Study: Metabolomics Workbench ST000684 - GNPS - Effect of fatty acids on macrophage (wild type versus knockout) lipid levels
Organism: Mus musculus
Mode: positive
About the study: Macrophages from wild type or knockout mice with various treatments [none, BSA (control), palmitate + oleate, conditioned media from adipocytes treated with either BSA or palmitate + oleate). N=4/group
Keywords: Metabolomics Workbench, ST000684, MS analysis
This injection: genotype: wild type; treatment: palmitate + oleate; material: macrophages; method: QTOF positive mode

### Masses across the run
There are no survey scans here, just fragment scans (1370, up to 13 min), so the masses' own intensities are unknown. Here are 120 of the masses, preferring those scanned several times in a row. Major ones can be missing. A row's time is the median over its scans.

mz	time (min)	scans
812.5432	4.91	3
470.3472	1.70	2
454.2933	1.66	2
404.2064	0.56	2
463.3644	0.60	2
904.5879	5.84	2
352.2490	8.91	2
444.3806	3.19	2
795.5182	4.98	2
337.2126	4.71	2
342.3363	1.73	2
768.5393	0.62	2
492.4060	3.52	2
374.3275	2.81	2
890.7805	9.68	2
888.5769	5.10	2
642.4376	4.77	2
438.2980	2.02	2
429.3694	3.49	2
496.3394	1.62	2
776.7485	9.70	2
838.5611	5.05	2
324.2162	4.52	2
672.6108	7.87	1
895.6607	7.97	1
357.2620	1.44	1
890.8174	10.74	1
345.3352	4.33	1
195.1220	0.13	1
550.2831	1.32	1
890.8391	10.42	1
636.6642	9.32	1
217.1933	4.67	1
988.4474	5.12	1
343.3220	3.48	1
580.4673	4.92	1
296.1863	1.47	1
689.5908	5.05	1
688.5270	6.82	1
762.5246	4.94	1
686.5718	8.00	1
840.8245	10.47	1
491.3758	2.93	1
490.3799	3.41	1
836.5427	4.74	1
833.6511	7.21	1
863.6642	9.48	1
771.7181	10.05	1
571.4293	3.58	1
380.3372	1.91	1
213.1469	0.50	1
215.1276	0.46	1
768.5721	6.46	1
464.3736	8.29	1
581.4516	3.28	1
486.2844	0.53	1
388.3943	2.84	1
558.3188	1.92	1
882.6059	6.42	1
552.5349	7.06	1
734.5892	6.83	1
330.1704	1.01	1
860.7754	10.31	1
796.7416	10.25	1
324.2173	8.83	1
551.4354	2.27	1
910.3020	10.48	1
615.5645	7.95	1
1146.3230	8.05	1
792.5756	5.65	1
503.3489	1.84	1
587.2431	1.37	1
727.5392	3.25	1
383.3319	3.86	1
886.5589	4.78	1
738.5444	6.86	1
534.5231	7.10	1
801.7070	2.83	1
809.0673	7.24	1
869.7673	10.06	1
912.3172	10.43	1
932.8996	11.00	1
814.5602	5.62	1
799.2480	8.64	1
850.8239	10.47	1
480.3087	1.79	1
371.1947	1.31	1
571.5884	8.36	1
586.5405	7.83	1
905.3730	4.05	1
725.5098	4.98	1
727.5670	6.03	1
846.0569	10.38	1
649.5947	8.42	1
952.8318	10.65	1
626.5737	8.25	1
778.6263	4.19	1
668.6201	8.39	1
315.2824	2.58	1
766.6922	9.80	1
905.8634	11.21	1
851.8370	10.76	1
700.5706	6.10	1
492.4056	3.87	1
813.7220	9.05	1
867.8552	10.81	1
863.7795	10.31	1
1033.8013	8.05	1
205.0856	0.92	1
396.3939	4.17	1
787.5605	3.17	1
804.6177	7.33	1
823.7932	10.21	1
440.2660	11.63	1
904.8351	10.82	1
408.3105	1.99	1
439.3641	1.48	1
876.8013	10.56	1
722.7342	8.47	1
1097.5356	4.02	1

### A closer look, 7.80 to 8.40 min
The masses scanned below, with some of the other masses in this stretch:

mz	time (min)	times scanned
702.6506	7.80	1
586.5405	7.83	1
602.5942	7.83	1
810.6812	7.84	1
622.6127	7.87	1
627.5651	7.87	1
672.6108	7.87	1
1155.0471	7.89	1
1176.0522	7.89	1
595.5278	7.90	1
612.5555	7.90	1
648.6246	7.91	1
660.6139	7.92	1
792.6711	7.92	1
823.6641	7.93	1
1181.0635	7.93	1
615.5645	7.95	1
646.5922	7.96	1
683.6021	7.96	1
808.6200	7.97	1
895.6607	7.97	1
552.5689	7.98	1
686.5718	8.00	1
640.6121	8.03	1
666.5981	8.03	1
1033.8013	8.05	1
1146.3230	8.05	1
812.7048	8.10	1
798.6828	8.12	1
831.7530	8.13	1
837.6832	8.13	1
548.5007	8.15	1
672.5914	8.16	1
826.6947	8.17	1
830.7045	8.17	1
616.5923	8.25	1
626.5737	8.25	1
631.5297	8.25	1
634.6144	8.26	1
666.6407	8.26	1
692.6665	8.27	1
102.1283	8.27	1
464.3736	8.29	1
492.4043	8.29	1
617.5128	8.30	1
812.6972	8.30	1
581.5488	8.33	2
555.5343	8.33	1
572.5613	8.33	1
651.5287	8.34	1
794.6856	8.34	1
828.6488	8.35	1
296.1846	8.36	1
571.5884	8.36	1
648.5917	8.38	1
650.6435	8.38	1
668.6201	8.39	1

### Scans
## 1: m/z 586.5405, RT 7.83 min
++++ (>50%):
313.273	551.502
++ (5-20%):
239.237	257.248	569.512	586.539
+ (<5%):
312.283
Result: diacylglycerol; DG 16:0_16:0; C35H68O5; [M+NH4]+.
Peak assignments: 239.237: C16H31O+ | 257.248: C16H33O2+ | 313.273: C19H37O3+ | 551.502: C35H67O4+ (H2O + NH3 lost) | 569.512: C35H69O5+ (NH3 lost) | 586.539: C35H72NO5+ precursor

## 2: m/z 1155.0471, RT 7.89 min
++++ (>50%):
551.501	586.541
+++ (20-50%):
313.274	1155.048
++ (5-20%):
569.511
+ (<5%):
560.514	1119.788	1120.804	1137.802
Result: Comes out with scan 1, and together they fit one molecule, C35H68O5, as [M+NH4]+ there and [2M+NH4]+ here. That would make the ion C70H140NO10+.

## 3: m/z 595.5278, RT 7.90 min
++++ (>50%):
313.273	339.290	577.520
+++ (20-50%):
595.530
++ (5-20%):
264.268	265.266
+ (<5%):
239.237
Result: Best ion formula, uncertain: C37H71O5+.
Peak assignments: 313.273: C19H37O3+ | 339.290: C21H39O3+ | 577.520: C37H69O4+ (H2O lost) | 595.530: C37H71O5+ precursor

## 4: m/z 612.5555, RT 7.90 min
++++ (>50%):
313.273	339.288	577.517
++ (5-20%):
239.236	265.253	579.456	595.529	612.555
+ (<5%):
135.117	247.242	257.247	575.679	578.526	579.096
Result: The fragments point to diacylglycerol: DG 16:0_18:1, C37H70O5, [M+NH4]+. Chain lengths come from the fragments; sn-positions and double-bond positions are open.
Peak assignments: 239.236: C16H31O+ | 257.247: C16H33O2+ | 265.253: C18H33O+ | 313.273: C19H37O3+ | 339.288: C21H39O3+ | 577.517: C37H69O4+ (H2O + NH3 lost) | 595.529: C37H71O5+ (NH3 lost) | 612.555: C37H74NO5+ precursor

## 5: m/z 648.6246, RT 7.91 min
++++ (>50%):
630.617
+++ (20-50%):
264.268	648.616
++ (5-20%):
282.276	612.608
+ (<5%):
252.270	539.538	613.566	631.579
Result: Likely formula C42H81NO3 ([M+H]+, ion C42H82NO3+). (p = 0.95). Likely class: Sphingolipids.
Peak assignments: 264.268: C18H34N+ | 612.608: C42H78NO+ (2 H2O lost) | 630.617: C42H80NO2+ (H2O lost)

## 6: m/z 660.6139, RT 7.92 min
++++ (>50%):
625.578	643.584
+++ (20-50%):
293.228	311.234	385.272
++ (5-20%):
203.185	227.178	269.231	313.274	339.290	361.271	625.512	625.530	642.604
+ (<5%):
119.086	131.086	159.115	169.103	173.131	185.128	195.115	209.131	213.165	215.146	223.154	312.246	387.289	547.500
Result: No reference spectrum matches. No formula scored well. Precursor loses NH3 to 643.584, H2O + NH3 to 625.578.

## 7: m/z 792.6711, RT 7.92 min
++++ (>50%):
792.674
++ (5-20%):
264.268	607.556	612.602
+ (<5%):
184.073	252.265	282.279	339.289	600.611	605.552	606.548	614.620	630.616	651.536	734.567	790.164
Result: A weak lead: HexCer 42:2;O2, C48H91NO8, [M+H-H2O]+. (p = 0.57).
Peak assignments: 264.268: C18H34N+ | 282.279: C18H36NO+ | 339.289: C21H39O3+ | 600.611: C41H78NO+ | 605.552: C39H73O4+ | 606.548: C38H72NO4+ | 614.620: C42H80NO+ | 630.616: C42H80NO2+ | 792.674: C48H90NO7+ precursor

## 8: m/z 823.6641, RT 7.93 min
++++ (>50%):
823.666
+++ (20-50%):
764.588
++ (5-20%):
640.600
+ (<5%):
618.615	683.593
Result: Likely formula C46H93N2O6P ([M+Na]+, ion C46H93N2NaO6P+). (p = 0.99). Likely class: Sphingolipids.
Peak assignments: 764.588: C43H84NNaO6P+ (C3H9N lost) | 823.666: C46H93N2NaO6P+ precursor

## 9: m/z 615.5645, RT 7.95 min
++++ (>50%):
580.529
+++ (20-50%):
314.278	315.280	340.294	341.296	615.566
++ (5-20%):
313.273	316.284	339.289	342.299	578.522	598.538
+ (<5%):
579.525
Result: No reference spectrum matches. Candidate ion formulas, none certain: C36H75N2O5+, score 0.61. Top candidate: [M+NH4]+ of C36H71NO5. Under C36H75N2O5+: assigned product ions: 598.538 C36H72NO5+, 580.529 C36H70NO4+, 342.299 C20H40NO3+, 315.280 C21H35N2+, 313.273 C19H37O3+. Precursor loses NH3 to 598.538, H2O + NH3 to 580.529.

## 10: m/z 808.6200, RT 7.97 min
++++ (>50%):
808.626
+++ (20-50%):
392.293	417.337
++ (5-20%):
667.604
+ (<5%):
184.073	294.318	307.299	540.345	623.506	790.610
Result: Likely formula C47H86NO7P ([M+H]+, ion C47H87NO7P+). (p = 0.99). Likely class: Glycerophospholipids.
Peak assignments: 417.337: C27H45O3+ | 540.345: C29H51NO6P+ | 667.604: C45H79O3+ | 790.610: C47H85NO6P+ (H2O lost) | 808.626: C47H87NO7P+ precursor

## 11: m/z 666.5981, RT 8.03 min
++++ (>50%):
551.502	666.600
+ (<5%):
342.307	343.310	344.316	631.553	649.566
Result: Best ion formula, uncertain: C41H80NO5+.
Peak assignments: 551.502: C35H67O4+ | 666.600: C41H80NO5+ precursor

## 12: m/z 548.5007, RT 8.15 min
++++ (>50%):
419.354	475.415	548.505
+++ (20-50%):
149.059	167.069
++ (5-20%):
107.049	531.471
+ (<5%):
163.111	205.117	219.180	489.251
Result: [M+NH4]+ of C35H62O3; probably Irganox 1076, CCCCCCCCCCCCCCCCCCOC(=O)CCc1cc(C(C)(C)C)c(O)c(C(C)(C)C)c1 or a near isomer. (p = 0.77). Likely class: Fatty Acyls.
Peak assignments: 107.049: C7H7O+ | 149.059: C9H9O2+ | 163.111: C11H15O+ | 167.069: C9H11O3+ | 419.354: C27H47O3+ | 475.415: C31H55O3+ (C4H11N lost) | 548.505: C35H66NO3+ precursor

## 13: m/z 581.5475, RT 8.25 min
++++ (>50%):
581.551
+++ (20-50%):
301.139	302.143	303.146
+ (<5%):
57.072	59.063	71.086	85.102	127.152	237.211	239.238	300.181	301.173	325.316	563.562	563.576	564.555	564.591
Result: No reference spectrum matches. No formula scored well. Small ions: 85.102 C6H13+, 71.086 C5H11+.

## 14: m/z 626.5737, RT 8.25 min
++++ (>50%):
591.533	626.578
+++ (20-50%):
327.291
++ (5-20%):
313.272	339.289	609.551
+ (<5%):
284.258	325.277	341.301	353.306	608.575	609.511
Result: DG 35:1, C38H72O5, [M+NH4]+; diacylglycerol by its class-specific fragments.
Peak assignments: 313.272: C19H37O3+ | 327.291: C20H39O3+ | 339.289: C21H39O3+ | 353.306: C22H41O3+ | 591.533: C38H71O4+ (H2O + NH3 lost) | 626.578: C38H76NO5+ precursor

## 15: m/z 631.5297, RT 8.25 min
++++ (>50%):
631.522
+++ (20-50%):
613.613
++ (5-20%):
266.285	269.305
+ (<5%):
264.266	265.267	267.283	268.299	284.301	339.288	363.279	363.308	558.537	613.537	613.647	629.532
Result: Appears at about the same time as scan 14, and together they fit one molecule, C38H72O5, as [M+NH4]+ there and [M+Na]+ here. So this ion is probably C38H72NaO5+.

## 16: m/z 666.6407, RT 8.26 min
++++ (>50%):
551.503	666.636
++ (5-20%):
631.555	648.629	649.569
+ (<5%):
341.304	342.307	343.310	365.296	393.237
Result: A weak lead: Cer 42:1;O3, C42H83NO4, [M+H]+. (p = 0.54).
Peak assignments: 551.503: C35H67O4+ | 648.629: C42H82NO3+ (H2O lost) | 666.636: C42H84NO4+ precursor

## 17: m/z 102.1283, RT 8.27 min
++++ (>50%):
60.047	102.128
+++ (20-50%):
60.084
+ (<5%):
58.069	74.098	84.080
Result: Best ion formula, uncertain: C6H16N+.

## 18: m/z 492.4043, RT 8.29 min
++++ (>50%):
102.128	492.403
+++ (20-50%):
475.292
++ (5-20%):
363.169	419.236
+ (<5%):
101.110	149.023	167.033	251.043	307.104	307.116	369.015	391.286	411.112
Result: Best ion formula, uncertain: C30H54NO4+. A better scan would help confirm this. (p = 0.80).
Peak assignments: 391.286: C24H39O4+ | 492.403: C30H54NO4+ precursor

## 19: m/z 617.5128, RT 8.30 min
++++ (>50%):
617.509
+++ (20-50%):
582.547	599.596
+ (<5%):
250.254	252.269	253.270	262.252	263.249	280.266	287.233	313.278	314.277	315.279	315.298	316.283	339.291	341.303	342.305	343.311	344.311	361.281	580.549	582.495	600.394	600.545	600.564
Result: Best ion formula, uncertain: C37H70NaO5+. This ion alone may not settle the call.

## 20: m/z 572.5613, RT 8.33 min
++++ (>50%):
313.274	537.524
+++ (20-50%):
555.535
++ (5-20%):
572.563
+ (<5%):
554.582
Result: Best ion formula, uncertain: C35H74NO4+.
Peak assignments: 313.274: C19H37O3+ | 537.524: C35H69O3+ (H2O + NH3 lost) | 555.535: C35H71O4+ (NH3 lost) | 572.563: C35H74NO4+ precursor

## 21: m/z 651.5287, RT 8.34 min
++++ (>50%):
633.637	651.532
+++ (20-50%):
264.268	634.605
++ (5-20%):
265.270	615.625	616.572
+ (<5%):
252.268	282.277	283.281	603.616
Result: Best ion formula, uncertain: C41H72NaO4+. This ion alone may not settle the call. Much of the strong signal is not assigned to this ion.

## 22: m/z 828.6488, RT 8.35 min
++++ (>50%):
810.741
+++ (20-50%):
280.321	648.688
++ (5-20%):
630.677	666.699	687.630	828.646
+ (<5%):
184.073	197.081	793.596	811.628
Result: Ion formula C47H91NO8P+; adduct and structure open. A better scan would help confirm this. Much of the strong signal is not assigned to this ion.

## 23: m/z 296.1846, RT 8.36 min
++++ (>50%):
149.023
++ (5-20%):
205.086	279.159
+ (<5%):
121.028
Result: [M+NH4]+ of C16H22O4; probably Dibutyl phthalate, CCCCOC(=O)c1ccccc1C(=O)OCCCC or a near isomer. (p = 0.90). Likely class: Benzene and substituted derivatives.
Structure candidates for C16H22O4 [M+NH4]+, most likely first: Dibutyl phthalate, CCCCOC(=O)c1ccccc1C(=O)OCCCC 0.45 | Diisobutyl phthalate, CC(C)COC(=O)c1ccccc1C(=O)OCC(C)C 0.03 | none of these 0.52
Peak assignments: 121.028: C7H5O2+ | 149.023: C8H5O3+ | 279.159: C16H23O4+ (NH3 lost)

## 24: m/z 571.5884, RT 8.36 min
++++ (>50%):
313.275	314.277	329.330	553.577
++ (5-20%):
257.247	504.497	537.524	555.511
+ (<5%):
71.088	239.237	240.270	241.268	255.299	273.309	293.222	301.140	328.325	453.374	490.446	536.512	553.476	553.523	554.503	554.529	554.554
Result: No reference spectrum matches. Candidate ion formulas, none certain: C34H75N4O2+, score 0.10. Precursor loses H2O to 553.577.

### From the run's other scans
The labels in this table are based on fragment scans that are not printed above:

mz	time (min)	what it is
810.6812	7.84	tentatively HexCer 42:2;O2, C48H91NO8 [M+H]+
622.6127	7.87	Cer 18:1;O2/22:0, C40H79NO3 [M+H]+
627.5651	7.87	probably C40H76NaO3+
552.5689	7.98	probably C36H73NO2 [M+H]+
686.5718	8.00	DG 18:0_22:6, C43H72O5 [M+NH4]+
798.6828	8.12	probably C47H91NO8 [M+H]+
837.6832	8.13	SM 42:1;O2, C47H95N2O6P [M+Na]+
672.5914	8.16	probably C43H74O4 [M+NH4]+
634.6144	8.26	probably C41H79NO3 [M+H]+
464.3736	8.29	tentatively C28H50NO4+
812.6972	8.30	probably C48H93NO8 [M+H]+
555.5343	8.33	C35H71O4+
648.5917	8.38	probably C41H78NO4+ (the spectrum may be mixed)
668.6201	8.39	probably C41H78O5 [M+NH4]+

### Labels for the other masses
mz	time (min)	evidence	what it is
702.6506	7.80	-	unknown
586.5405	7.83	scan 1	DG 16:0_16:0, C35H68O5 [M+NH4]+
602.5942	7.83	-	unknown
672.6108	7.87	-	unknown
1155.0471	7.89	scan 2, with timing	probably [2M+NH4]+ of the molecule that gives 586.5405 (DG 16:0_16:0)
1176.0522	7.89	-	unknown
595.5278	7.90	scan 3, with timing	probably [M+H]+ of the molecule that gives 612.5555 (DG 16:0_18:1)
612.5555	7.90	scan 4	DG 16:0_18:1, C37H70O5 [M+NH4]+
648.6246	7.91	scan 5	probably C42H81NO3 [M+H]+
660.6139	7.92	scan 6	unknown
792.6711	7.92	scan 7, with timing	probably [M+H-H2O]+ of the molecule that gives 810.6812 (tentatively HexCer 42:2;O2)
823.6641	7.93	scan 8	probably C46H93N2O6P [M+Na]+
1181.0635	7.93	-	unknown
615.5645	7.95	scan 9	unknown
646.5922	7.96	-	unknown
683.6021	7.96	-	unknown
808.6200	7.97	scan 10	probably C47H86NO7P [M+H]+
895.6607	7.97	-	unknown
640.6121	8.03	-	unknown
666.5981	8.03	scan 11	tentatively C41H80NO5+
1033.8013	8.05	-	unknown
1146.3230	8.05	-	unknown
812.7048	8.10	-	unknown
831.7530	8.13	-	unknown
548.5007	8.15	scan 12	likely Irganox 1076 or an isomer, C35H62O3 [M+NH4]+, usually a lab contaminant
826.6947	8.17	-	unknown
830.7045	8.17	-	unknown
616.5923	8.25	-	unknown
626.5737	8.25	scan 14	DG 35:1, C38H72O5 [M+NH4]+
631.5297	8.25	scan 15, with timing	probably [M+Na]+ of the molecule that gives 626.5737 (DG 35:1)
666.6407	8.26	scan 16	tentatively Cer 42:1;O3, C42H83NO4 [M+H]+
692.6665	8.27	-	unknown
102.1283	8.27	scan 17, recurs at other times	tentatively C6H16N+ (perhaps background, or a peak's tail)
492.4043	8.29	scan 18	tentatively C30H54NO4+
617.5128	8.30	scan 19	tentatively C37H70NaO5+
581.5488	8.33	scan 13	unknown
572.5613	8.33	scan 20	tentatively C35H74NO4+
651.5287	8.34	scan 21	tentatively C41H72NaO4+ (the spectrum may be mixed)
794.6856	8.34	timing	probably [M+H-H2O]+ of the molecule that gives 812.6972 (C48H93NO8)
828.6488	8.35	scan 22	probably C47H91NO8P+ (the spectrum may be mixed)
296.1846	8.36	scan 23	likely Dibutyl phthalate or an isomer, C16H22O4 [M+NH4]+, usually a lab contaminant
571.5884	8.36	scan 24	unknown
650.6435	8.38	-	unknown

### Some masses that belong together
- At 7.83 min, 2 masses probably come from one molecule, DG 16:0_16:0 (C35H68O5): 586.5405 [M+NH4]+ and 1155.0471 [2M+NH4]+.
- At 7.84 min, 2 masses probably come from one molecule, tentatively HexCer 42:2;O2 (C48H91NO8): 810.6812 [M+H]+ and 792.6711 [M+H-H2O]+.
- At 7.90 min, 2 masses probably come from one molecule, DG 16:0_18:1 (C37H70O5): 612.5555 [M+NH4]+ and 595.5278 [M+H]+.
- At 8.25 min, 2 masses probably come from one molecule, DG 35:1 (C38H72O5): 626.5737 [M+NH4]+ and 631.5297 [M+Na]+.
- At 8.30 min, 2 masses probably come from one molecule, C48H93NO8: 812.6972 [M+H]+ and 794.6856 [M+H-H2O]+.